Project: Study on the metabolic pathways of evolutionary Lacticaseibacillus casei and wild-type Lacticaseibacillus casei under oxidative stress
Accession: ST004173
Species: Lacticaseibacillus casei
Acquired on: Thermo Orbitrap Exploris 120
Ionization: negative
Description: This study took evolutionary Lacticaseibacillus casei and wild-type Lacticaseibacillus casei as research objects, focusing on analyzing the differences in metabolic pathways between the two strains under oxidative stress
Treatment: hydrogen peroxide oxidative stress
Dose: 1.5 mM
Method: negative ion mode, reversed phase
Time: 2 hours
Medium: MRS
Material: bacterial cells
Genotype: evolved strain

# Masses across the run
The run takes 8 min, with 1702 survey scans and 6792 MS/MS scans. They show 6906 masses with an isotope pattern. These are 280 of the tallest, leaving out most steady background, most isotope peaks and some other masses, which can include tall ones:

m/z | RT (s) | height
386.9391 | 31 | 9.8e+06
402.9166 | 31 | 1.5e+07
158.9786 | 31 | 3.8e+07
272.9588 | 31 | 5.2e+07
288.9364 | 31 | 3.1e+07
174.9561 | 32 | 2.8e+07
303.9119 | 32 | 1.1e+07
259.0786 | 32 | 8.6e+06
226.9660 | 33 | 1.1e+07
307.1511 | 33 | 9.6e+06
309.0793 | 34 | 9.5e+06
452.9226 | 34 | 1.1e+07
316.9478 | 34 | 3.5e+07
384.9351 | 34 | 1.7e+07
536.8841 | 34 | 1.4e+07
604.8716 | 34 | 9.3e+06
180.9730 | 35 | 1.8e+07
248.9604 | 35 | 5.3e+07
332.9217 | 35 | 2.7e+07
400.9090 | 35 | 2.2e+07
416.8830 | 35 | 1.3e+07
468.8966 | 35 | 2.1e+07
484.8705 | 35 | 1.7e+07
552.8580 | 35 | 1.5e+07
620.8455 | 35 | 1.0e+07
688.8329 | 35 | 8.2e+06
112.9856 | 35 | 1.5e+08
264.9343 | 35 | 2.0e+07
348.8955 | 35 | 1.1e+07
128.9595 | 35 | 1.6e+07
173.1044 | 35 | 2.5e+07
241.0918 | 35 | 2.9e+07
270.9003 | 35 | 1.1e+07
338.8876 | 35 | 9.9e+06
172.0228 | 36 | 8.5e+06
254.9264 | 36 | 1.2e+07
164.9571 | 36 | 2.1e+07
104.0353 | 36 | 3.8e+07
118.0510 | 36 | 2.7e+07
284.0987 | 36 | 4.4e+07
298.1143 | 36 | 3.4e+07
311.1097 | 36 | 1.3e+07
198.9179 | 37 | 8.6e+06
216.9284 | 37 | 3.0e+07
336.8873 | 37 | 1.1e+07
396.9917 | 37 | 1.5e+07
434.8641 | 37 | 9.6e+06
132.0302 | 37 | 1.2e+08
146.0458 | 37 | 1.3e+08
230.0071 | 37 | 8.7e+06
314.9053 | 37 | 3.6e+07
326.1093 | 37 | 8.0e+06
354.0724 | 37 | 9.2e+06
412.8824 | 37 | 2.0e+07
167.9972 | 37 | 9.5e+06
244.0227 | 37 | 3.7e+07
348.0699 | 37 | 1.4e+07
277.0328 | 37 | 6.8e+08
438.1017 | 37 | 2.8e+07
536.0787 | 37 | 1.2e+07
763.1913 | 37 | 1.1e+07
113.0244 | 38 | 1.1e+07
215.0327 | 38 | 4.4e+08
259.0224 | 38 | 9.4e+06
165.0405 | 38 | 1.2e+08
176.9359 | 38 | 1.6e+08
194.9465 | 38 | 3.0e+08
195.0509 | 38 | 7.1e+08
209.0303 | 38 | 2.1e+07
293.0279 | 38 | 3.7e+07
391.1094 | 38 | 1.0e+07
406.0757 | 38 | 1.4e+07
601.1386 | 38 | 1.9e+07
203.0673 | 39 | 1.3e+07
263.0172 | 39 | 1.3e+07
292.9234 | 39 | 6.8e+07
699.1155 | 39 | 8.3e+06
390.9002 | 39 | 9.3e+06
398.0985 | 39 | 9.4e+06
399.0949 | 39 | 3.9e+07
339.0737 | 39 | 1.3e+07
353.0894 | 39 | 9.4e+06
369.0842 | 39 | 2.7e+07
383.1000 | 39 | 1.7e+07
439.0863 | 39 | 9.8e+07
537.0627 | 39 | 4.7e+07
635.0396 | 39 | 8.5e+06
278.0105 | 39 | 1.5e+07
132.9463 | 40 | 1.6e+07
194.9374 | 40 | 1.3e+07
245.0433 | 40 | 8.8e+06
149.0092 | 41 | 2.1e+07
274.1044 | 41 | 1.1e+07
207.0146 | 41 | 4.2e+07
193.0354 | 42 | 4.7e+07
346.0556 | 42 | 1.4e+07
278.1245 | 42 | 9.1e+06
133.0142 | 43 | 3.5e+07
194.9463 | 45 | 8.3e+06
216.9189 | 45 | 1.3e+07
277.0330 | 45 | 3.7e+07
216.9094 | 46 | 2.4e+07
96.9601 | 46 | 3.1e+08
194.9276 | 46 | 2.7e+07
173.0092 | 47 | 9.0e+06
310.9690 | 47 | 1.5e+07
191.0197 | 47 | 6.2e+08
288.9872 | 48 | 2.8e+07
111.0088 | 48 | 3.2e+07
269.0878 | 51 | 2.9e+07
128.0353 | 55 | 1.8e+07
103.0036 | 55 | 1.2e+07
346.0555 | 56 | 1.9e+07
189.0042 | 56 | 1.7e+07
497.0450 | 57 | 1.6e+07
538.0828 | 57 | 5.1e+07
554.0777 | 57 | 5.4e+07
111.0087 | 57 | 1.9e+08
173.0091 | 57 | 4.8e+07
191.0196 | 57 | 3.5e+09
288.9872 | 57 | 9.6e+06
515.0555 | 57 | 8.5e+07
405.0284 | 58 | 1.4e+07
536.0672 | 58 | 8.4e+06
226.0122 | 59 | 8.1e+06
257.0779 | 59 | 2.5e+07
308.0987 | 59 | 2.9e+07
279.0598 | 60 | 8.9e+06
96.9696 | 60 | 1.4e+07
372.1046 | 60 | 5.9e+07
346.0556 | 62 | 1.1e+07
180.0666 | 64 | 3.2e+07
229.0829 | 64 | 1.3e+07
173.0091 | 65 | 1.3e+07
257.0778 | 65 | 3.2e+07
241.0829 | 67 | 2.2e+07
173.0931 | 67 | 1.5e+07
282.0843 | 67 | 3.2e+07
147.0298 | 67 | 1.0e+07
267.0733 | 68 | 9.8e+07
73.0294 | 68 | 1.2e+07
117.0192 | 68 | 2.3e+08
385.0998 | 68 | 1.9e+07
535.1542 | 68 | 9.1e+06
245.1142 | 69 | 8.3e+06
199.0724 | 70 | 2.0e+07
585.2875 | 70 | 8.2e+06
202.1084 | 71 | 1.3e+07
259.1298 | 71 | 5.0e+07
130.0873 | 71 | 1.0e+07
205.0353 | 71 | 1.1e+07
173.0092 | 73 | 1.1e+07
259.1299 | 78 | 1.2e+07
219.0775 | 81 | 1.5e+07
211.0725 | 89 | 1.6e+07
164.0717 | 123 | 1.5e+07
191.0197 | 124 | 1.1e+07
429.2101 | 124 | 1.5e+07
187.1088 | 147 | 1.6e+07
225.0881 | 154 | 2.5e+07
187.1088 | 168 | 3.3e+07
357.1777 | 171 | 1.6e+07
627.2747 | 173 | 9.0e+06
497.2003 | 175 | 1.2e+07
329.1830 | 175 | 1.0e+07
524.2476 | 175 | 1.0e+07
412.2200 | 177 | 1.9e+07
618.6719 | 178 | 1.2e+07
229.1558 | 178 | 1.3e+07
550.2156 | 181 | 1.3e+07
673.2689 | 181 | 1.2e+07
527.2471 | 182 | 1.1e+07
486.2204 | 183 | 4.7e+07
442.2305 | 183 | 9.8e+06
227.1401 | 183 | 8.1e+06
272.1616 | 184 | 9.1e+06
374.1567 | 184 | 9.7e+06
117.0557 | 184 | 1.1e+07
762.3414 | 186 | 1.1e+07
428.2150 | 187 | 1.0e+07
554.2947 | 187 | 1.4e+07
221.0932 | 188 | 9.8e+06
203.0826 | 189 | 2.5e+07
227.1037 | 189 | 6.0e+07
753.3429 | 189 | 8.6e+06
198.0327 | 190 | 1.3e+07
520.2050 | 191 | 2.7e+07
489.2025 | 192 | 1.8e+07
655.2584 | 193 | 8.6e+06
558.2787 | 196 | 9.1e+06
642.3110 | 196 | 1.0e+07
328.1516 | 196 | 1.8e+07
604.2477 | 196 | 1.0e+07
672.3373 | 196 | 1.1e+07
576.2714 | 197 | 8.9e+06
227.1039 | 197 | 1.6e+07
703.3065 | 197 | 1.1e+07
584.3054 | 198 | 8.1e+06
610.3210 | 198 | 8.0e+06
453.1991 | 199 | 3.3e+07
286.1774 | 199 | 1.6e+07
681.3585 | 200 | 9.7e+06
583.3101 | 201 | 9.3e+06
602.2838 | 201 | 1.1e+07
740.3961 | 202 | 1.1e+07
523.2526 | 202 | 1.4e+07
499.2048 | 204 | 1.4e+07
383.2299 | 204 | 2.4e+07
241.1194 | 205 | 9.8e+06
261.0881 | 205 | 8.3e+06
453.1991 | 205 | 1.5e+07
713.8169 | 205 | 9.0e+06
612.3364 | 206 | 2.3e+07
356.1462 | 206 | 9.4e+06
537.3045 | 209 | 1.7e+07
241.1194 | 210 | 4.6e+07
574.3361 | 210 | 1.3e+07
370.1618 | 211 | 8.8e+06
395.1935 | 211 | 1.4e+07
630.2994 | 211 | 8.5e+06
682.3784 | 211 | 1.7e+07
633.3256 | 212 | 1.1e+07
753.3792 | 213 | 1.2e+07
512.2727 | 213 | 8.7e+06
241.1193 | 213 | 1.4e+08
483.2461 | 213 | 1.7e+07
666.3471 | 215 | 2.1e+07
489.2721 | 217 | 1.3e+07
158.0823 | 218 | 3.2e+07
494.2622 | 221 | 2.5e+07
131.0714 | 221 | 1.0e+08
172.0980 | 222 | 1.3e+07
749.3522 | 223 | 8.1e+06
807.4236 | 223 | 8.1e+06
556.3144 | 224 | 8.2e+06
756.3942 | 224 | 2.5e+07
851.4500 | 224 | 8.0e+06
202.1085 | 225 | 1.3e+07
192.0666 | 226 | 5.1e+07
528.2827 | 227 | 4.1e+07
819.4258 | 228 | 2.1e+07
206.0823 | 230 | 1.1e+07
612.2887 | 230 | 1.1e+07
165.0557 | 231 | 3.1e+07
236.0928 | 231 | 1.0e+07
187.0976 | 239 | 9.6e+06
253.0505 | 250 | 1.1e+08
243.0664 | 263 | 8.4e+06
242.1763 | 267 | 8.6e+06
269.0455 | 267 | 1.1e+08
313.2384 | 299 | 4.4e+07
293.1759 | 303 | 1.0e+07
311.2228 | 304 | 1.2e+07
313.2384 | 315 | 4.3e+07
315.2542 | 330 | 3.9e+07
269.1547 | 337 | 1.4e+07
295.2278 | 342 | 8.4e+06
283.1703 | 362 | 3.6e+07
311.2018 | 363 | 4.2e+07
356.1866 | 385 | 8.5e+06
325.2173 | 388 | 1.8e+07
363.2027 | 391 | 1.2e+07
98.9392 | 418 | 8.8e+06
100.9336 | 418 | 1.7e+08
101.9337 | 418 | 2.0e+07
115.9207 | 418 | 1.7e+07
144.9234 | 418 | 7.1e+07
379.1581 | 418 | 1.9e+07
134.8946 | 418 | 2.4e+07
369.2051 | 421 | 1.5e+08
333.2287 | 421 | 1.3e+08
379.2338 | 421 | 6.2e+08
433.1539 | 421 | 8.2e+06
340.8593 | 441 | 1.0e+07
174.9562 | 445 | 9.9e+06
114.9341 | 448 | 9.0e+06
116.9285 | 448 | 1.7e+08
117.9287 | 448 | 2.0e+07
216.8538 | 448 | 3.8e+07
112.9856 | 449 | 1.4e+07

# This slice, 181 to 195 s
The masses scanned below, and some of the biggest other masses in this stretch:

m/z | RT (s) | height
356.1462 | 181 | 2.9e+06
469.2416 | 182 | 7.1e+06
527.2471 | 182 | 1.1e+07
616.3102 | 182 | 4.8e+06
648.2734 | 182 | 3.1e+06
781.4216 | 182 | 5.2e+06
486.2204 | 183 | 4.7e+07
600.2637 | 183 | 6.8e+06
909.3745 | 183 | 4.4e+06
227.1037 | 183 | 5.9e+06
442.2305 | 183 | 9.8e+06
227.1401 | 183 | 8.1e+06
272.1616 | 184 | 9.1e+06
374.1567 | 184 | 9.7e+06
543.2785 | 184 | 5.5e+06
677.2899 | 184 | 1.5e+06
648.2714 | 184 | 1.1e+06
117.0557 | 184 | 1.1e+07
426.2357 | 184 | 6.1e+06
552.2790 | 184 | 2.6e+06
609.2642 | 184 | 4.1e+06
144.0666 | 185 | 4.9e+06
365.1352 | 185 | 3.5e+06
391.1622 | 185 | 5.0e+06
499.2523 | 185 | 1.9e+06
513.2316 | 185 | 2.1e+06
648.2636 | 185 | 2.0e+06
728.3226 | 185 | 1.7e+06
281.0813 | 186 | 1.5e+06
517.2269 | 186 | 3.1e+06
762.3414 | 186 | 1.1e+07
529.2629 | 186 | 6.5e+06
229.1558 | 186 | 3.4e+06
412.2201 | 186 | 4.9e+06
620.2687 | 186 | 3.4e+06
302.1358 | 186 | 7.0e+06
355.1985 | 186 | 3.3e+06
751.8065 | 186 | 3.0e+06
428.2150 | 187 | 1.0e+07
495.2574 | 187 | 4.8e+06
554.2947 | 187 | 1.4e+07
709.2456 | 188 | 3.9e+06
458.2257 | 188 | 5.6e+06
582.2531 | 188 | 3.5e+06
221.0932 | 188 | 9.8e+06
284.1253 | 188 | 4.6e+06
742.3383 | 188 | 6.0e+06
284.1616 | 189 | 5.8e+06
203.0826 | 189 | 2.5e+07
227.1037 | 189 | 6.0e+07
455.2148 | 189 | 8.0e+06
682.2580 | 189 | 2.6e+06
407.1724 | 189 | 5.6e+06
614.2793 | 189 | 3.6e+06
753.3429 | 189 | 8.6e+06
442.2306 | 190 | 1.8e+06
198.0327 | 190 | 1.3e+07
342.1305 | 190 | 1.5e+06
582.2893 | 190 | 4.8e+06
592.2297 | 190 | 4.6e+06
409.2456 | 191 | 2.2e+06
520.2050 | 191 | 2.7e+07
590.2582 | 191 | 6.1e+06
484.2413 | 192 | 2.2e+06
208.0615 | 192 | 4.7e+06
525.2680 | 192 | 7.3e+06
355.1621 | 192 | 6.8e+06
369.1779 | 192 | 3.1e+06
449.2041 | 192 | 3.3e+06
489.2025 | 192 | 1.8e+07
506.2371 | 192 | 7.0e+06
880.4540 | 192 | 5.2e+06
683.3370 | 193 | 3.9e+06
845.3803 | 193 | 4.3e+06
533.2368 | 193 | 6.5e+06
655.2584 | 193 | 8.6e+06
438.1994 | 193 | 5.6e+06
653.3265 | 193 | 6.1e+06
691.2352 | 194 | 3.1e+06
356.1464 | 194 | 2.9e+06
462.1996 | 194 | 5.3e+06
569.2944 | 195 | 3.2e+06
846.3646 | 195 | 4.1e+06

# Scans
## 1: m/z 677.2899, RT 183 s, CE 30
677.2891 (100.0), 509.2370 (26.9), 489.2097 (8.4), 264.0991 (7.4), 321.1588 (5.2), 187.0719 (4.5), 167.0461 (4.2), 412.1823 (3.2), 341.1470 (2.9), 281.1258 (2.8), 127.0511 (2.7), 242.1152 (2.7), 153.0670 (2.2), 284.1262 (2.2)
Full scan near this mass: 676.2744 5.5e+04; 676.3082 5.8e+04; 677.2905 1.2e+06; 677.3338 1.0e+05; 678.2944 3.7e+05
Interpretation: C29H41N8O11-; most likely C29H42N8O11 as [M-H]-. No structure assigned. (p = 0.98).
Peak assignments: 127.0511: C5H7N2O2-; 153.0670: C7H9N2O2-; 167.0461: C7H7N2O3-; 187.0719: C7H11N2O4-; 264.0991: C12H14N3O4-; 281.1258: C12H17N4O4-; 284.1262: C13H14N7O-; 321.1588: C16H17N8-; 412.1823: C16H30NO11-; 509.2370: C22H33N6O8-; 677.2891: C29H41N8O11- precursor

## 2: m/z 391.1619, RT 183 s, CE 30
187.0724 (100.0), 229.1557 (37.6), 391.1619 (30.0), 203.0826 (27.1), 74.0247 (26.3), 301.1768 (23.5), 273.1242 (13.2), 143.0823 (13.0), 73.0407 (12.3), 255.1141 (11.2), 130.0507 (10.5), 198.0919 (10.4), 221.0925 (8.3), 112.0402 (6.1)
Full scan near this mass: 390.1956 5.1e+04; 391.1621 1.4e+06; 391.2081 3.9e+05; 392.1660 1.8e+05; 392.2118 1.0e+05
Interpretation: Ion formula C18H23N4O6-; adduct and structure open. (p = 0.99).
Peak assignments: 73.0407: C2H5N2O-; 74.0247: C2H4NO2-; 112.0402: C5H6NO2-; 130.0507: C5H8NO3-; 143.0823: C6H11N2O2-; 187.0724: C7H11N2O4-; 198.0919: C13H12NO-; 203.0826: C11H11N2O2-; 221.0925: C11H13N2O3-; 255.1141: C15H15N2O2-; 273.1242: C15H17N2O3-; 391.1619: C18H23N4O6- precursor

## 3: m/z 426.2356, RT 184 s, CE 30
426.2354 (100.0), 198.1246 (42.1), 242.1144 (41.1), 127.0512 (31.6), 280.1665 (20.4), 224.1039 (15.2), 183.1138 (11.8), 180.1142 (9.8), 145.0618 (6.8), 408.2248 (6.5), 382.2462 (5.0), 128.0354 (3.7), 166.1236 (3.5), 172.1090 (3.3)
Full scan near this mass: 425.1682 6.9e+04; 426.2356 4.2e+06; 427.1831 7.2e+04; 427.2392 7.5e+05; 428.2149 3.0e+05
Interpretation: C19H32N5O6-; most likely C19H33N5O6 as [M-H]-. No structure assigned. (p = 0.99). Likely class: Polypeptides.
Peak assignments: 127.0512: C5H7N2O2-; 128.0354: C5H6NO3-; 145.0618: C5H9N2O3-; 166.1236: C10H16NO-; 172.1090: C7H14N3O2-; 180.1142: C9H14N3O-; 183.1138: C9H15N2O2-; 198.1246: C9H16N3O2-; 224.1039: C10H14N3O3-; 242.1144: C10H16N3O4-; 280.1665: C14H22N3O3-; 382.2462: C18H32N5O4- loss of CO2; 408.2248: C19H30N5O5- loss of H2O; 426.2354: C19H32N5O6- precursor

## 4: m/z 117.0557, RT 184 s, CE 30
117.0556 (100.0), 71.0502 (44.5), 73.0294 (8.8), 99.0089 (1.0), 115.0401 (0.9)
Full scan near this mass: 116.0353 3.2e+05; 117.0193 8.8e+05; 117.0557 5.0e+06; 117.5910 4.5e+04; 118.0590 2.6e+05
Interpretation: Ion formula C5H9O3-; adduct and structure open. (p = 1.00).
Peak assignments: 71.0502: C4H7O- loss of CH2O2; 73.0294: C3H5O2- loss of C2H4O; 117.0556: C5H9O3- precursor

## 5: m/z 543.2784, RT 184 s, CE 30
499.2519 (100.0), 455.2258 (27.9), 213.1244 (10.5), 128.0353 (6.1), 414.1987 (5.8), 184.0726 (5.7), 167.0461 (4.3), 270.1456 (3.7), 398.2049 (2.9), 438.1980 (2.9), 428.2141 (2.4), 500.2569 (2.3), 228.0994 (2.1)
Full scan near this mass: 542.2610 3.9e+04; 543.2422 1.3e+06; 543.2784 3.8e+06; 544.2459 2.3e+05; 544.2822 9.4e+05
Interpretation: C23H39N6O9-; most likely C23H40N6O9 as [M-H]-. No structure assigned. (p = 0.98). Likely class: Carboxylic acids and derivatives.
Peak assignments: 128.0353: C5H6NO3-; 167.0461: C7H7N2O3-; 184.0726: C7H10N3O3-; 213.1244: C10H17N2O3-; 414.1987: C17H28N5O7-; 455.2258: C19H31N6O7- loss of C4H8O2; 499.2519: C21H35N6O8- loss of C2H4O
Ranked candidates for C23H40N6O9 [M-H]-: 15% CC(C)C(NC(=O)C1CCCN1C(=O)C(NC(=O)C(CCC(N)=O)NC(=O)C(N)C(C)O)C(C)O)C(=O)O (in silico); 85% none of these

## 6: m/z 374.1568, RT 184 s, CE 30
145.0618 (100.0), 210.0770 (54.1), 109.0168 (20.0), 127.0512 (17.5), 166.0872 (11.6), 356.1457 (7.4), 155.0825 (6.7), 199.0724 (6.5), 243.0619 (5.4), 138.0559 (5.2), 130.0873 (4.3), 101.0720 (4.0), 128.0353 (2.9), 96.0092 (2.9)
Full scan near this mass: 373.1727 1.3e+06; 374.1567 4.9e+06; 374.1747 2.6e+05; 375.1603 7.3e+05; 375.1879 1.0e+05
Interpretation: C15H24N3O8-; most likely C15H25N3O8 as [M-H]-. No structure assigned. (p = 1.00). Likely class: Polypeptides.
Peak assignments: 109.0168: C5H3NO2-•; 127.0512: C5H7N2O2-; 130.0873: C6H12NO2-; 138.0559: C7H8NO2-; 145.0618: C5H9N2O3-; 155.0825: C7H11N2O2-; 166.0872: C9H12NO2-; 199.0724: C8H11N2O4-; 210.0770: C10H12NO4-; 243.0619: C9H11N2O6-; 356.1457: C15H22N3O7- loss of H2O
Ranked candidates for C15H25N3O8 [M-H]-: 18% Glu-Asp-Ile, CCC(C)C(NC(=O)C(CC(=O)O)NC(=O)C(N)CCC(=O)O)C(=O)O; 9% Glu-Asp-Leu, CC(C)CC(NC(=O)C(CC(=O)O)NC(=O)C(N)CCC(=O)O)C(=O)O; 73% none of these

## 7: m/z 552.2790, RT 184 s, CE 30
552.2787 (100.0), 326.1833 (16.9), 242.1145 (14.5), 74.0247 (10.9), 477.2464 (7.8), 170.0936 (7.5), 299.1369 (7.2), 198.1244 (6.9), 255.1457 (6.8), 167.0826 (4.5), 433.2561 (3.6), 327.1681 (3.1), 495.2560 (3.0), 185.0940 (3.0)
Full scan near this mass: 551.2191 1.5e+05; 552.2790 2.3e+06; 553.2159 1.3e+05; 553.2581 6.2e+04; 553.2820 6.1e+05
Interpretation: C24H38N7O8-; most likely C24H39N7O8 as [M-H]-. No structure assigned. (p = 0.96). Likely class: Polypeptides.
Peak assignments: 74.0247: C2H4NO2-; 167.0826: C8H11N2O2-; 170.0936: C7H12N3O2-; 185.0940: C8H13N2O3-; 198.1244: C9H16N3O2-; 242.1145: C10H16N3O4-; 299.1369: C12H19N4O5-; 326.1833: C14H24N5O4-; 327.1681: C14H23N4O5-; 477.2464: C22H33N6O6- loss of C2H5NO2; 495.2560: C22H35N6O7- loss of C2H3NO; 552.2787: C24H38N7O8- precursor
Ranked candidates for C24H39N7O8 [M-H]-: 21% CC(NC(=O)C1CCCN1C(=O)CNC(=O)C(NC(=O)C1CCCN1C(=O)CN)C(C)C)C(=O)NCC(=O)O (in silico); 79% none of these

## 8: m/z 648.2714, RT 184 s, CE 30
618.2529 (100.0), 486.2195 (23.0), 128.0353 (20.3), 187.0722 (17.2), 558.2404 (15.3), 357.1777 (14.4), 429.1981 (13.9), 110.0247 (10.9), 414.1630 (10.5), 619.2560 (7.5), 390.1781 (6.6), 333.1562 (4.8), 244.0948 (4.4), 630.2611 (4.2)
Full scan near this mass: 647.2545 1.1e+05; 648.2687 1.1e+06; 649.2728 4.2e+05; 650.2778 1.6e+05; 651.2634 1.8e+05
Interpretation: C26H42N5O14-; most likely C26H43N5O14 as [M-H]-. No structure assigned. This scan alone may not settle the call. (p = 0.86).
Peak assignments: 110.0247: C5H4NO2-; 128.0353: C5H6NO3-; 187.0722: C7H11N2O4-; 244.0948: C9H14N3O5-; 357.1777: C15H25N4O6-; 558.2404: C23H36N5O11- loss of C3H6O3; 630.2611: C26H40N5O13- loss of H2O

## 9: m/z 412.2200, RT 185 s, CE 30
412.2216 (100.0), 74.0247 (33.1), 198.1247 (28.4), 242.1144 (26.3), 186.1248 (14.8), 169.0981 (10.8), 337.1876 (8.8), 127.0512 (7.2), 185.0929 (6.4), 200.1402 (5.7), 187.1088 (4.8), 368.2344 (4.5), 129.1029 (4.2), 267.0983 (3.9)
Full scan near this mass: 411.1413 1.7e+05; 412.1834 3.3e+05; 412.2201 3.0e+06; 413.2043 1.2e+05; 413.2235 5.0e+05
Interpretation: Tentatively CCC(C)C(N)C(=O)N1CCCC1C(=O)NC(C)C(=O)NCC(=O)NCC(=O)O or a related isomer (C18H31N5O6, [M-H]-). (p = 0.51). Likely class: Polypeptides.
Peak assignments: 74.0247: C2H4NO2-; 127.0512: C5H7N2O2-; 129.1029: C6H13N2O-; 169.0981: C8H13N2O2-; 185.0929: C8H13N2O3-; 186.1248: C8H16N3O2-; 187.1088: C8H15N2O3-; 198.1247: C9H16N3O2-; 200.1402: C9H18N3O2-; 242.1144: C10H16N3O4-; 267.0983: C12H15N2O5-; 337.1876: C16H25N4O4- loss of C2H5NO2; 412.2216: C18H30N5O6- precursor

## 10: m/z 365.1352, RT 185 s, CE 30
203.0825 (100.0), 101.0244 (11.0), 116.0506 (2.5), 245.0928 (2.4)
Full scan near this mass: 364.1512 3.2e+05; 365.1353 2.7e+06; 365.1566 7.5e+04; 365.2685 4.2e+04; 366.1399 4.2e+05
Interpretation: C17H21N2O7-; most likely C17H22N2O7 as [M-H]-. No structure assigned. (p = 0.96).
Peak assignments: 101.0244: C4H5O3-; 203.0825: C11H11N2O2-
Ranked candidates for C17H22N2O7 [M-H]-: 7% 1-beta-D-Glucopyranosyl-L-tryptophan, NC(Cc1cn(C2OC(CO)C(O)C(O)C2O)c2ccccc12)C(=O)O; 5% N-(1-Deoxy-1-fructosyl)tryptophan, O=C(O)C(Cc1c[nH]c2ccccc12)NCC1(O)OC(CO)C(O)C1O; 5% NC(Cc1c[nH]c2ccccc12)C(=O)OCC1OC(O)C(O)C(O)C1O; 3% NC(Cc1c[nH]c2ccccc12)C(=O)OCC1OC(O)(CO)C(O)C1O; 3% NC(Cc1c[nH]c2ccccc12)C(=O)OC1C(O)OC(CO)C(O)C1O; 77% none of these

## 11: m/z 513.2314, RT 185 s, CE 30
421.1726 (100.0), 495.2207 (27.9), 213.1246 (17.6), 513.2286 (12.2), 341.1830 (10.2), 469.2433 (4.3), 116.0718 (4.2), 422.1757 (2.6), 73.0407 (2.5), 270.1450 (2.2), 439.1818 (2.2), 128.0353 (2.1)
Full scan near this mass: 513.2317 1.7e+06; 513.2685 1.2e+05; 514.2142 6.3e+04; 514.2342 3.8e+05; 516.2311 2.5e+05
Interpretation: C21H33N6O9-; most likely C21H34N6O9 as [M-H]-. No structure assigned. (p = 0.98).
Peak assignments: 116.0718: C5H10NO2-; 213.1246: C10H17N2O3-; 341.1830: C15H25N4O5-; 421.1726: C19H25N4O7- loss of C2H8N2O2; 495.2207: C21H31N6O8- loss of H2O; 513.2286: C21H33N6O9- precursor

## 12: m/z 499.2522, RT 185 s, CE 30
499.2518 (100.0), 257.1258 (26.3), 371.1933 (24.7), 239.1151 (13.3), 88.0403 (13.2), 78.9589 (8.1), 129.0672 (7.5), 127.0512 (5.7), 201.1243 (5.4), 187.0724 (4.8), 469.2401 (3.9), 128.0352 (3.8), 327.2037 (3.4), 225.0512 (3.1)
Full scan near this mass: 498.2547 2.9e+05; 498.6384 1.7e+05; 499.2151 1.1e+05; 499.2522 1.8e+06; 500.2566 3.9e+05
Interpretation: Comes out with scan 5, which has this ion among its fragments, so it may be a piece formed before the scan. Going by this scan only: Tentative formulas, best first: C21H35N6O8-, score 0.59. The first would be C21H36N6O8 as [M-H]-. If C21H35N6O8-: assigned product ions: 469.2401 C20H33N6O7-, 371.1933 C16H27N4O6-, 327.2037 C15H27N4O4-, 257.1258 C10H17N4O4-, 239.1151 C10H15N4O3-, 225.0512 C9H9N2O5-, 201.1243 C9H17N2O3-, 187.0724 C7H11N2O4-, 129.0672 C5H9N2O2-, 128.0352 C5H6NO3-, 127.0512 C5H7N2O2-, 88.0403 C3H6NO2-.

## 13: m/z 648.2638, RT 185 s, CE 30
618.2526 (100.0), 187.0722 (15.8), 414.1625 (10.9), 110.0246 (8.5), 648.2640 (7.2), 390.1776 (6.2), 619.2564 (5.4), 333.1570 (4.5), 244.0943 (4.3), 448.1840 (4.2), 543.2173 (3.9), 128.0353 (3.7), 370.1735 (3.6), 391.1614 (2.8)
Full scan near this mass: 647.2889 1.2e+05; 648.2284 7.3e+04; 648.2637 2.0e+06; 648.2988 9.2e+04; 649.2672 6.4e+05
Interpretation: C28H38N7O11-; most likely C28H39N7O11 as [M-H]-. No structure assigned. (p = 0.98).
Peak assignments: 110.0246: C5H4NO2-; 187.0722: C7H11N2O4-; 333.1570: C16H21N4O4-; 414.1625: C16H24N5O8-; 448.1840: C20H26N5O7-; 618.2526: C27H36N7O10- loss of CH2O; 648.2640: C28H38N7O11- precursor

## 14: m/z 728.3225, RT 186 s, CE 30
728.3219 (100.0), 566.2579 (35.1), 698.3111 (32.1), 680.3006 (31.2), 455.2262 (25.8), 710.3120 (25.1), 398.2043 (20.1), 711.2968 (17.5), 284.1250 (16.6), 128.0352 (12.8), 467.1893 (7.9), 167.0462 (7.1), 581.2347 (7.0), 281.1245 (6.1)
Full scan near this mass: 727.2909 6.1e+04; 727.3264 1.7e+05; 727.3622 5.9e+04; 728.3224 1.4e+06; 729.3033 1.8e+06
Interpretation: C29H46N9O13-; most likely C29H47N9O13 as [M-H]-. No structure assigned. (p = 0.95).
Peak assignments: 128.0352: C5H6NO3-; 167.0462: C7H7N2O3-; 281.1245: C11H21O8-; 284.1250: C12H18N3O5-; 455.2262: C19H31N6O7-; 680.3006: C28H42N9O11- loss of CH4O2; 698.3111: C28H44N9O12- loss of CH2O; 710.3120: C29H44N9O12- loss of H2O; 711.2968: C29H43N8O13- loss of NH3; 728.3219: C29H46N9O13- precursor

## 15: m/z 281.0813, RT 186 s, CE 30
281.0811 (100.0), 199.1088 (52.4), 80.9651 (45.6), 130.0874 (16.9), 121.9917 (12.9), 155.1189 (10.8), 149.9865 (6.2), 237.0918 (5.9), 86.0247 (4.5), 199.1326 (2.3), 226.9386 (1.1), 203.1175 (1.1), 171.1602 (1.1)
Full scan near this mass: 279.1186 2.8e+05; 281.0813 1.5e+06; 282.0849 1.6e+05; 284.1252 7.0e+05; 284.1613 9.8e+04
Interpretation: C9H17N2O6S-; most likely C9H18N2O6S as [M-H]-. No structure assigned. (p = 0.99). Likely class: Carboxylic acids and derivatives.
Peak assignments: 80.9651: HO3S-; 86.0247: C3H4NO2-; 121.9917: C2H4NO3S-; 130.0874: C6H12NO2-; 149.9865: C3H4NO4S-; 155.1189: C8H15N2O-; 199.1088: C9H15N2O3- loss of H2O3S; 237.0918: C8H17N2O4S- loss of CO2; 281.0811: C9H17N2O6S- precursor
Ranked candidates for C9H18N2O6S [M-H]-: 26% 2-[(2-amino-3-sulfopropanoyl)amino]-3-methylpentanoic acid, CCC(C)C(NC(=O)C(N)CS(=O)(=O)O)C(=O)O; 8% CC(C)CC(NC(=O)C(N)CS(=O)(=O)O)C(=O)O (in silico); 66% none of these

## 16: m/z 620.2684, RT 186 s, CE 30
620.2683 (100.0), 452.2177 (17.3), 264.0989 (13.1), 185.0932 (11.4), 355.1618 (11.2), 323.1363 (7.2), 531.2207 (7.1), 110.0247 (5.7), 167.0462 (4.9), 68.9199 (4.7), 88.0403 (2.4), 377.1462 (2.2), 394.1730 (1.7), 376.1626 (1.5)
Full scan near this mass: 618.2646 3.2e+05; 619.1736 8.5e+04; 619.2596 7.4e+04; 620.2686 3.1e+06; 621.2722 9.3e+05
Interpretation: C27H38N7O10-; most likely C27H39N7O10 as [M-H]-. No structure assigned. (p = 0.96).
Peak assignments: 88.0403: C3H6NO2-; 110.0247: C5H4NO2-; 167.0462: C7H7N2O3-; 185.0932: C8H13N2O3-; 264.0989: C12H14N3O4-; 323.1363: C14H19N4O5-; 376.1626: C17H22N5O5-; 531.2207: C24H31N6O8- loss of C3H7NO2; 620.2683: C27H38N7O10- precursor
Ranked candidates for C27H39N7O10 [M-H]-: 20% CC(NC(=O)C1CCCN1C(=O)CNC(=O)C1CC(O)CN1C(=O)C1CCCN1C(=O)CNC(=O)C1CCC(=O)N1)C(=O)O (in silico); 80% none of these

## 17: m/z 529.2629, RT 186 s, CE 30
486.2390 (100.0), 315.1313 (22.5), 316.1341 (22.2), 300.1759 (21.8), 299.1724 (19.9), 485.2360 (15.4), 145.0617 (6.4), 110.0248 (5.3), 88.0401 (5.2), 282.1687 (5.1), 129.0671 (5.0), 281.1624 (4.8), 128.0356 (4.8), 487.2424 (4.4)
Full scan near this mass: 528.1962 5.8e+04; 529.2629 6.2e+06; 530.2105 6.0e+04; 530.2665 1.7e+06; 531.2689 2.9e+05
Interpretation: C22H37N6O9-; most likely C22H38N6O9 as [M-H]-. No structure assigned. (p = 0.91). Likely class: Carboxylic acids and derivatives. This scan alone may not settle the call.
Peak assignments: 88.0401: C3H6NO2-; 110.0248: C5H4NO2-; 128.0356: C5H6NO3-; 129.0671: C5H9N2O2-; 145.0617: C5H9N2O3-; 281.1624: C13H21N4O3-; 299.1724: C13H23N4O4-; 315.1313: C12H19N4O6-; 485.2360: C20H33N6O8- loss of C2H4O

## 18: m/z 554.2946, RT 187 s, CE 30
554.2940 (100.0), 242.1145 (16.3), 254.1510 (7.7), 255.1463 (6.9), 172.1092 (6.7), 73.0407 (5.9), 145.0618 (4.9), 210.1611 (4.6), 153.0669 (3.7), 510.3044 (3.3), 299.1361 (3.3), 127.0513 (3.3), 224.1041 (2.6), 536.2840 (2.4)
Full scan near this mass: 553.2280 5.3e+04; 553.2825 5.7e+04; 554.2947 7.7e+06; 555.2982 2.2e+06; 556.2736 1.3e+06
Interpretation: Ion formula C24H40N7O8-; adduct and structure open. (p = 0.99). Likely class: Polypeptides.
Peak assignments: 73.0407: C2H5N2O-; 127.0513: C5H7N2O2-; 145.0618: C5H9N2O3-; 153.0669: C7H9N2O2-; 172.1092: C7H14N3O2-; 210.1611: C11H20N3O-; 224.1041: C10H14N3O3-; 242.1145: C10H16N3O4-; 254.1510: C12H20N3O3-; 255.1463: C11H19N4O3-; 299.1361: C12H19N4O5-; 510.3044: C23H40N7O6- loss of CO2; 536.2840: C24H38N7O7- loss of H2O; 554.2940: C24H40N7O8- precursor

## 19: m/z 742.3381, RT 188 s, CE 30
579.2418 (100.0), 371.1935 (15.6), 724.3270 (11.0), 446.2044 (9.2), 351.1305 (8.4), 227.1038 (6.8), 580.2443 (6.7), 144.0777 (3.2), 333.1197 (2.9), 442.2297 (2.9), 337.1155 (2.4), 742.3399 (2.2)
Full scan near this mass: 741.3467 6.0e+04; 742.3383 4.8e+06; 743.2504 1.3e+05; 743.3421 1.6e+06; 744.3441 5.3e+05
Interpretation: C36H46F2N7O8- fits the precursor's mass; [M-H]- of C36H47F2N7O8. Structure not assigned.
Peak assignments: 227.1038: C10H15N2O4-; 724.3270: C36H44F2N7O7- loss of H2O; 742.3399: C36H46F2N7O8- precursor

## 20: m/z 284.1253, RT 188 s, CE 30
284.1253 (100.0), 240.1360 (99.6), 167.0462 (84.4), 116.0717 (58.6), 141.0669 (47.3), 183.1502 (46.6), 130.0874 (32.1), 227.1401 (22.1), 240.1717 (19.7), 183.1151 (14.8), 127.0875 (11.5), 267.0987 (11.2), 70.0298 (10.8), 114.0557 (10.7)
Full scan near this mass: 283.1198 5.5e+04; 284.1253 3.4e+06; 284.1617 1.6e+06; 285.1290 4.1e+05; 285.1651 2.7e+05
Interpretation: Ion formula C12H18N3O5-; adduct and structure open. (p = 1.00). Likely class: Carboxylic acids and derivatives.
Peak assignments: 70.0298: C3H4NO-; 114.0557: C5H8NO2-; 116.0717: C5H10NO2-; 127.0875: C6H11N2O-; 130.0874: C6H12NO2-; 141.0669: C6H9N2O2-; 167.0462: C7H7N2O3-; 240.1360: C11H18N3O3- loss of CO2; 267.0987: C12H15N2O5- loss of NH3; 284.1253: C12H18N3O5- precursor

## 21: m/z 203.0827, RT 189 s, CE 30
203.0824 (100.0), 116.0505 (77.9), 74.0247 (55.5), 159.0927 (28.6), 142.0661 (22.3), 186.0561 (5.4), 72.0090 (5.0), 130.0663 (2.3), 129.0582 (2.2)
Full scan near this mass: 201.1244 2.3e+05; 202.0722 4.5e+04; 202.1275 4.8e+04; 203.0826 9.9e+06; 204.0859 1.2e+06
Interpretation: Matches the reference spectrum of Tryptophan. Formula C11H12N2O2, ion [M-H]-, structure NC(Cc1c[nH]c2ccccc12)C(=O)O.
Peak assignments: 72.0090: C2H2NO2-; 74.0247: C2H4NO2- glycinate; 116.0505: C8H6N- (piece *c1c[nH]c2ccccc12); 142.0661: C10H8N- loss of CH3NO2; 159.0927: C10H11N2- loss of CO2; 186.0561: C11H8NO2- loss of NH3; 203.0824: C11H11N2O2- precursor

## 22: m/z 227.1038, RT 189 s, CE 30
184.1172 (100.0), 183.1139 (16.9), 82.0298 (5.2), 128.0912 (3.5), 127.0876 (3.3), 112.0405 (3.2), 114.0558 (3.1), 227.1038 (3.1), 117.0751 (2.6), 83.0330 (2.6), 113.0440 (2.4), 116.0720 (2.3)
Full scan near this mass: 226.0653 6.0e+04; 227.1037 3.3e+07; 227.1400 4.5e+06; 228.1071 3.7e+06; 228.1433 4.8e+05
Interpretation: Ion formula C10H15N2O4-; adduct and structure open. Possibly formed in the source. Much of the strong signal is not assigned to this ion.

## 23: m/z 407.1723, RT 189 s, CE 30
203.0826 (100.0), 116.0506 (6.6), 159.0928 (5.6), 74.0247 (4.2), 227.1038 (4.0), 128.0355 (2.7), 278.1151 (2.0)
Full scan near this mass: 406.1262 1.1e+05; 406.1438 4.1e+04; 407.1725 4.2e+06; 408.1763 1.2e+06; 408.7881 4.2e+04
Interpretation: Comes out with scan 21, and the two masses fit one molecule, C11H12N2O2, as [M-H]- there and [2M-H]- here. So this ion is probably C22H23N4O4-.
Peak assignments: 74.0247: C2H4NO2-; 116.0506: C8H6N-; 159.0928: C10H11N2-; 203.0826: C11H11N2O2-; 227.1038: C10H15N2O4-

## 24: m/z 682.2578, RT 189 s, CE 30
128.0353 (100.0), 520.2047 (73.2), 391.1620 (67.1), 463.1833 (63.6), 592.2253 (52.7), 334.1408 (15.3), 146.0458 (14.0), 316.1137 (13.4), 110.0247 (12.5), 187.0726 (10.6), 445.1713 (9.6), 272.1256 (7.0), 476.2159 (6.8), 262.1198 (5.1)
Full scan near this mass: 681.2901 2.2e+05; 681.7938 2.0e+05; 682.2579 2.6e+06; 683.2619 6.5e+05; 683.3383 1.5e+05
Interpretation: C29H40N5O14-; most likely C29H41N5O14 as [M-H]-. No structure assigned. (p = 0.95). Likely class: Carboxylic acids and derivatives.
Peak assignments: 110.0247: C5H4NO2-; 128.0353: C5H6NO3-; 146.0458: C5H8NO4-; 187.0726: C7H11N2O4-; 262.1198: C13H16N3O3-; 272.1256: C11H18N3O5-; 316.1137: C24H14N-; 334.1408: C16H20N3O5-; 445.1713: C20H29O11-; 476.2159: C22H30N5O7-; 520.2047: C23H30N5O9-; 592.2253: C26H34N5O11- loss of C3H6O3
Ranked candidates for C29H41N5O14 [M-H]-: 21% O=C(O)CCC(NC(=O)CNC(=O)C1CC(O)CN1C(=O)C(Cc1ccccc1)NC(=O)CNCC(=O)C(O)C(O)C(O)CO)C(=O)O (in silico); 79% none of these

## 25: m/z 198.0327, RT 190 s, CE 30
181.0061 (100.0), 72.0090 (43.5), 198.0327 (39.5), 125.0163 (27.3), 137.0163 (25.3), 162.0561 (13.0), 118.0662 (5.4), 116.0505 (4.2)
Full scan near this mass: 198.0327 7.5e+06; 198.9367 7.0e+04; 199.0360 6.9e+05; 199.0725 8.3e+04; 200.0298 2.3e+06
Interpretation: Ion formula C9H9ClNO2-; adduct and structure open. (p = 1.00).
Peak assignments: 72.0090: C2H2NO2-; 116.0505: C8H6N- loss of CH3ClO2; 118.0662: C8H8N- loss of CHClO2; 125.0163: C7H6Cl- loss of C2H3NO2; 137.0163: C8H6Cl- loss of CH3NO2; 162.0561: C9H8NO2- loss of HCl; 181.0061: C9H6ClO2- loss of NH3; 198.0327: C9H9ClNO2- precursor

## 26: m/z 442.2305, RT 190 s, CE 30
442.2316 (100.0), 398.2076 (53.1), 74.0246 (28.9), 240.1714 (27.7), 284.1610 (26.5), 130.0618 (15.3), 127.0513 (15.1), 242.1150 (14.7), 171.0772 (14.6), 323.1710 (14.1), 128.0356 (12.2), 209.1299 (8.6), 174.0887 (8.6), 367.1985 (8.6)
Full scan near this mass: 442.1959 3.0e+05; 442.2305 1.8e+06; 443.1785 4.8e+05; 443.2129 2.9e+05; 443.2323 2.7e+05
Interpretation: C19H32N5O7-; most likely C19H33N5O7 as [M-H]-. No structure assigned. (p = 0.99).
Peak assignments: 74.0246: C2H4NO2-; 127.0513: C5H7N2O2-; 128.0356: C5H6NO3-; 130.0618: C4H8N3O2-; 171.0772: C7H11N2O3-; 174.0887: C6H12N3O3-; 209.1299: C11H17N2O2-; 240.1714: C12H22N3O2-; 242.1150: C10H16N3O4-; 284.1610: C13H22N3O4-; 367.1985: C17H27N4O5- loss of C2H5NO2; 442.2316: C19H32N5O7- precursor

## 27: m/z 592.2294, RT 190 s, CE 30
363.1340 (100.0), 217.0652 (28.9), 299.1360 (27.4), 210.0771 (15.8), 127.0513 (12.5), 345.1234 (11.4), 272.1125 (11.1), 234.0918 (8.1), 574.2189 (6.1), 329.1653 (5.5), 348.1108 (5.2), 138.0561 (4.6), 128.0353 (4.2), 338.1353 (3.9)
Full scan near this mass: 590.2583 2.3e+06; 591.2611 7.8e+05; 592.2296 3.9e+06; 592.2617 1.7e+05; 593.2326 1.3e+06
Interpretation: C23H38N5O11S-; most likely C23H39N5O11S as [M-H]-. No structure assigned. (p = 0.98).
Peak assignments: 127.0513: C5H7N2O2-; 128.0353: C5H6NO3-; 138.0561: C7H8NO2-; 210.0771: C10H12NO4-; 272.1125: C10H16N4O5-•; 299.1360: C12H19N4O5-; 574.2189: C23H36N5O10S- loss of H2O

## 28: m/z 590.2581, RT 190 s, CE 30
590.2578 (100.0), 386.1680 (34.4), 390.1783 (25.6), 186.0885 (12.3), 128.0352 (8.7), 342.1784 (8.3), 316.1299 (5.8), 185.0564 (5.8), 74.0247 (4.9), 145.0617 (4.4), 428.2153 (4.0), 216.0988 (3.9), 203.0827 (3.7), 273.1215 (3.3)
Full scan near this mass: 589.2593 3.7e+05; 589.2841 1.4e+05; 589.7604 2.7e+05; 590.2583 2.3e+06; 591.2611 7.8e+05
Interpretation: C26H36N7O9-; most likely C26H37N7O9 as [M-H]-. No structure assigned. (p = 0.94).
Peak assignments: 74.0247: C2H4NO2-; 128.0352: C5H6NO3-; 145.0617: C5H9N2O3-; 185.0564: C7H9N2O4-; 186.0885: C7H12N3O3-; 203.0827: C11H11N2O2-; 216.0988: C8H14N3O4-; 316.1299: C16H18N3O4-; 342.1784: C14H24N5O5-; 386.1680: C15H24N5O7-; 390.1783: C18H24N5O5-; 428.2153: C18H30N5O7-; 590.2578: C26H36N7O9- precursor

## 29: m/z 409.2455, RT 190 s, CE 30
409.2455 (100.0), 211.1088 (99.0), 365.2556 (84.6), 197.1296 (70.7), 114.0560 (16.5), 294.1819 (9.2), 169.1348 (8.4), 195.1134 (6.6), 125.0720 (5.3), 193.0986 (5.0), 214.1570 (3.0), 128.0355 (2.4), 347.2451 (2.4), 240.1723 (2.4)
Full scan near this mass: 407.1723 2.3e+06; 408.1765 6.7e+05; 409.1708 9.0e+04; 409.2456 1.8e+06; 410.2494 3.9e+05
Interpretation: Ion formula C20H33N4O5-; adduct and structure open. (p = 1.00). Likely class: Polypeptides.
Peak assignments: 114.0560: C5H8NO2-; 125.0720: C6H9N2O-; 169.1348: C9H17N2O-; 193.0986: C10H13N2O2-; 195.1134: C10H15N2O2-; 197.1296: C10H17N2O2-; 211.1088: C10H15N2O3-; 294.1819: C15H24N3O3-; 365.2556: C19H33N4O3- loss of CO2; 409.2455: C20H33N4O5- precursor

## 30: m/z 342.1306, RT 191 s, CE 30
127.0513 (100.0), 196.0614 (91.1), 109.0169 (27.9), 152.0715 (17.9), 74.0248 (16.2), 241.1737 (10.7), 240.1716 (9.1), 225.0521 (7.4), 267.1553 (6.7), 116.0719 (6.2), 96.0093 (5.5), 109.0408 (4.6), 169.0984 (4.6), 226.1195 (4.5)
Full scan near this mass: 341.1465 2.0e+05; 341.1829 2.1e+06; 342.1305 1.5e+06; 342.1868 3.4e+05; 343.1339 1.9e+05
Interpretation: C14H20N3O7-; most likely C14H21N3O7 as [M-H]-. No structure assigned. (p = 0.96).
Peak assignments: 74.0248: C2H4NO2-; 96.0093: C4H2NO2-; 109.0169: C5H3NO2-•; 109.0408: C5H5N2O-; 116.0719: C5H10NO2-; 127.0513: C5H7N2O2-; 152.0715: C8H10NO2-; 169.0984: C8H13N2O2-; 196.0614: C9H10NO4-; 225.0521: C9H9N2O5-; 226.1195: C10H16N3O3-
Ranked candidates for C14H21N3O7 [M-H]-: 18% CC(C)C(NC(=O)C(CC(=O)O)NC(=O)C1CCC(=O)N1)C(=O)O (in silico); 82% none of these

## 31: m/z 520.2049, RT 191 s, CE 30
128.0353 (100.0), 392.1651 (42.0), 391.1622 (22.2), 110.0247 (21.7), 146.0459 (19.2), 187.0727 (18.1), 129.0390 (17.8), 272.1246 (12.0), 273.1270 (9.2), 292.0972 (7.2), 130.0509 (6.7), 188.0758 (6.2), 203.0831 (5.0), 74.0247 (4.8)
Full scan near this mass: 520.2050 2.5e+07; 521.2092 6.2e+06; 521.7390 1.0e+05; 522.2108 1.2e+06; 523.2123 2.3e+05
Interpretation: Ion formula C23H30N5O9-; adduct and structure open. (p = 0.98). Likely class: Carboxylic acids and derivatives.
Peak assignments: 74.0247: C2H4NO2-; 110.0247: C5H4NO2-; 128.0353: C5H6NO3-; 130.0509: C5H8NO3-; 146.0459: C5H8NO4-; 187.0727: C7H11N2O4-; 203.0831: C11H11N2O2-; 272.1246: C11H18N3O5-; 292.0972: C18H14NO3-; 391.1622: C18H23N4O6-

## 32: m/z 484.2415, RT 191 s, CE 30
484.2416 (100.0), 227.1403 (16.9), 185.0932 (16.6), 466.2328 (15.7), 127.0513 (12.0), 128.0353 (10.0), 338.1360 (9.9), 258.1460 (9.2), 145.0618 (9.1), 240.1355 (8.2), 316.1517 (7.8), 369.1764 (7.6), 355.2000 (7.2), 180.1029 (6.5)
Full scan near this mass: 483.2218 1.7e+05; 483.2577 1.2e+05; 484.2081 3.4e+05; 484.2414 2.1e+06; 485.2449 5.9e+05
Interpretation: C21H34N5O8-; most likely C21H35N5O8 as [M-H]-. No structure assigned. (p = 0.99).
Peak assignments: 127.0513: C5H7N2O2-; 128.0353: C5H6NO3-; 145.0618: C5H9N2O3-; 180.1029: C10H14NO2-; 185.0932: C8H13N2O3-; 227.1403: C11H19N2O3-; 240.1355: C11H18N3O3-; 258.1460: C11H20N3O4-; 316.1517: C13H22N3O6-; 338.1360: C15H20N3O6-; 355.2000: C18H29NO6-•; 484.2416: C21H34N5O8- precursor

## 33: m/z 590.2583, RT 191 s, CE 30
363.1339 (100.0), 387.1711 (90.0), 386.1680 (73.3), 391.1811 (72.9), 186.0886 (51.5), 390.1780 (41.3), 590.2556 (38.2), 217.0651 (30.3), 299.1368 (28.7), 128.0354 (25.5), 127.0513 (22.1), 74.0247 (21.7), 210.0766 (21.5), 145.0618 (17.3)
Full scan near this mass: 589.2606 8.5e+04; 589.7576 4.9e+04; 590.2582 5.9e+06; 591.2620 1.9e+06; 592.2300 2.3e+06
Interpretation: C26H36N7O9-; most likely C26H37N7O9 as [M-H]-. No structure assigned. This scan alone may not settle the call. (p = 0.87).
Peak assignments: 74.0247: C2H4NO2-; 127.0513: C5H7N2O2-; 128.0354: C5H6NO3-; 145.0618: C5H9N2O3-; 186.0886: C7H12N3O3-; 210.0766: C10H12NO4-; 217.0651: C16H9O-; 299.1368: C12H19N4O5-; 386.1680: C15H24N5O7-; 590.2556: C26H36N7O9- precursor

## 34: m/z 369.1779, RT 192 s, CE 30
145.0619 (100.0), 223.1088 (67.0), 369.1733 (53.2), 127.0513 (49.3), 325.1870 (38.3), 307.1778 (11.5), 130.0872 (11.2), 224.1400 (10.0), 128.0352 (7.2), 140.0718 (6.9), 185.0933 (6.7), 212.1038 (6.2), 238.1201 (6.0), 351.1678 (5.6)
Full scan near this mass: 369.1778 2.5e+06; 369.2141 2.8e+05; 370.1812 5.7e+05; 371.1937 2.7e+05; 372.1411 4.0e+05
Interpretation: Tentative formulas, best first: C16H25N4O6-, score 0.76. The first would be C16H26N4O6 as [M-H]-. If C16H25N4O6-: fragment formulas: 351.1678 C16H23N4O5-, 307.1778 C15H23N4O3-, 238.1201 C11H16N3O3-, 224.1400 C11H18N3O2-, 223.1088 C11H15N2O3-, 212.1038 C9H14N3O3-, 185.0933 C8H13N2O3-, 145.0619 C5H9N2O3-, 140.0718 C7H10NO2-, 130.0872 C6H12NO2-, 128.0352 C5H6NO3-, 127.0513 C5H7N2O2-. Neutral losses: CO2 to 325.1870.

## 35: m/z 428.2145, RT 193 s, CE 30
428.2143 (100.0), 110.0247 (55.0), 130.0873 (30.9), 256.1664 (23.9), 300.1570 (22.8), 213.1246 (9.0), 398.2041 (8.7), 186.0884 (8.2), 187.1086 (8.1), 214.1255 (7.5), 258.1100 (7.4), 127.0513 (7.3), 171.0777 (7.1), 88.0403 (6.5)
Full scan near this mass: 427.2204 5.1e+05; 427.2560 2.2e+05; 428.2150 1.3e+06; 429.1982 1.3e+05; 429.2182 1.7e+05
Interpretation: C18H30N5O7-; most likely C18H31N5O7 as [M-H]-. No structure assigned. This scan alone may not settle the call. (p = 0.90).
Peak assignments: 88.0403: C3H6NO2-; 110.0247: C5H4NO2-; 127.0513: C5H7N2O2-; 130.0873: C6H12NO2-; 171.0777: C7H11N2O3-; 186.0884: C7H12N3O3-; 187.1086: C8H15N2O3-; 213.1246: C10H17N2O3-; 256.1664: C12H22N3O3-; 258.1100: C10H16N3O5-; 300.1570: C13H22N3O5-; 398.2041: C17H28N5O6- loss of CH2O; 428.2143: C18H30N5O7- precursor

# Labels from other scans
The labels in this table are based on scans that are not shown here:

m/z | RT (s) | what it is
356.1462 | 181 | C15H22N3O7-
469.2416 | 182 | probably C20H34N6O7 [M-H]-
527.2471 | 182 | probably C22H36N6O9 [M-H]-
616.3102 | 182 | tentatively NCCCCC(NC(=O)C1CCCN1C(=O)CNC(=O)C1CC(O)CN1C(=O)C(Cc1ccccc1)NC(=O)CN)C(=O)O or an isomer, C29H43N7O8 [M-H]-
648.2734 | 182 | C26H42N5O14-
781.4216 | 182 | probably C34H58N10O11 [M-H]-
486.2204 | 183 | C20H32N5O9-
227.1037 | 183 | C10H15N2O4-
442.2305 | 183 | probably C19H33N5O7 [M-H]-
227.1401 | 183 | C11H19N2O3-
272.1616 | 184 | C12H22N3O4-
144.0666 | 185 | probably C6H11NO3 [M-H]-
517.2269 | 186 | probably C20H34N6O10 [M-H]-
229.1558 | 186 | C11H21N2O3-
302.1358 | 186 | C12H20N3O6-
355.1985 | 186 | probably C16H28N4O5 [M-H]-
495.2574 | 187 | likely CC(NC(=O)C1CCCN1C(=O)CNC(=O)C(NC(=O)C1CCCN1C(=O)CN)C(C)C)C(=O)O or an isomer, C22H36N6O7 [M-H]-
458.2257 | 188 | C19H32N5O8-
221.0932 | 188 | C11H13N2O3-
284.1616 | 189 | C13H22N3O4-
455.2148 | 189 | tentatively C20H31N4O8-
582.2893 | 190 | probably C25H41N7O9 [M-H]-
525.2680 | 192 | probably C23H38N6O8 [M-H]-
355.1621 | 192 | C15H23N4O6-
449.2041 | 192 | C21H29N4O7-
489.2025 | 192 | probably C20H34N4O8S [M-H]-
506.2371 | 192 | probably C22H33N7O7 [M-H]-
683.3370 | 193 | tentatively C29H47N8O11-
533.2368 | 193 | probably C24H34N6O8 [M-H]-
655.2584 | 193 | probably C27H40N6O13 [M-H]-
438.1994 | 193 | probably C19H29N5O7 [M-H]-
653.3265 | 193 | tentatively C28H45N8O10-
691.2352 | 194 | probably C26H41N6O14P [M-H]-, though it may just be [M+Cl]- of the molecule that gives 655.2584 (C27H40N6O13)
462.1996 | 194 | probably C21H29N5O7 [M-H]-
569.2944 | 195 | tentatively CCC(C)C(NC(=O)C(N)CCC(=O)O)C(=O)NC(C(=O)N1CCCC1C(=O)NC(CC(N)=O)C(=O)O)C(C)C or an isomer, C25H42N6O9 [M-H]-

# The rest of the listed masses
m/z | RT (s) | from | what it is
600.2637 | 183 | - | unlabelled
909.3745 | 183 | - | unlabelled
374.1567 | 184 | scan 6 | probably C15H25N3O8 [M-H]-
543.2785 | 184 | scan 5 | probably C23H40N6O9 [M-H]-
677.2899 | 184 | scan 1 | probably C29H42N8O11 [M-H]-
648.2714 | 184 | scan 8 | probably C26H43N5O14 [M-H]-
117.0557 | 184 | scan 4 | C5H9O3-
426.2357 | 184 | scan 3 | probably C19H33N5O6 [M-H]-
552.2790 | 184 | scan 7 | probably C24H39N7O8 [M-H]-
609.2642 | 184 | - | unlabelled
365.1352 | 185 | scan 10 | probably C17H22N2O7 [M-H]-
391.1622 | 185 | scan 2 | C18H23N4O6-
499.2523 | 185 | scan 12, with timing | probably an in-source fragment of the molecule that gives 543.2785 (C23H40N6O9)
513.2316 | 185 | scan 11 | probably C21H34N6O9 [M-H]-
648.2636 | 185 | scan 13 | probably C28H39N7O11 [M-H]-
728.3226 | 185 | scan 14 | probably C29H47N9O13 [M-H]-
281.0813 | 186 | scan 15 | probably C9H18N2O6S [M-H]-
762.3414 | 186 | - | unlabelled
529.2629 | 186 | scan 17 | probably C22H38N6O9 [M-H]-
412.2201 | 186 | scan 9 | tentatively CCC(C)C(N)C(=O)N1CCCC1C(=O)NC(C)C(=O)NCC(=O)NCC(=O)O or an isomer, C18H31N5O6 [M-H]-
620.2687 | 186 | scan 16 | probably C27H39N7O10 [M-H]-
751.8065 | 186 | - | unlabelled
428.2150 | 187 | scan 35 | probably C18H31N5O7 [M-H]-
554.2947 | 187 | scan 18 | C24H40N7O8-
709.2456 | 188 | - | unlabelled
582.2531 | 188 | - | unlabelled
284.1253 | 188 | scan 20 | C12H18N3O5-
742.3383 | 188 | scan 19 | probably C36H47F2N7O8 [M-H]-
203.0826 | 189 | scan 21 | putatively Tryptophan, C11H12N2O2 [M-H]-
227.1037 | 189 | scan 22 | probably C10H15N2O4- (the spectrum may be mixed)
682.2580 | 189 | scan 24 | probably C29H41N5O14 [M-H]-
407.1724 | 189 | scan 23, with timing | probably [2M-H]- of the molecule that gives 203.0826 (putatively Tryptophan)
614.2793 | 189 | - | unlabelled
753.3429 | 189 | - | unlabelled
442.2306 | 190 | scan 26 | probably C19H33N5O7 [M-H]-
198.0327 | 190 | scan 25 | C9H9ClNO2-
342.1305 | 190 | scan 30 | probably C14H21N3O7 [M-H]-
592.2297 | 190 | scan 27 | probably C23H39N5O11S [M-H]-
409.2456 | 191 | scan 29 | C20H33N4O5-
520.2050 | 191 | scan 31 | C23H30N5O9-
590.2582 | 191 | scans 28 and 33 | probably C26H37N7O9 [M-H]-
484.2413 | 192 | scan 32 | probably C21H35N5O8 [M-H]-
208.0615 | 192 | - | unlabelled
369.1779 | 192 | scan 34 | unlabelled
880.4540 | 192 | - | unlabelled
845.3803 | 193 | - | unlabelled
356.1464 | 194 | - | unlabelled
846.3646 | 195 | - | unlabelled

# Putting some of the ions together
- At 184 s, 2 masses probably come from one molecule, C23H40N6O9: 543.2785 [M-H]- and 499.2523 fragment.
- At 189 s, 2 masses probably come from one molecule, putatively Tryptophan (C11H12N2O2): 203.0826 [M-H]- and 407.1724 [2M-H]-.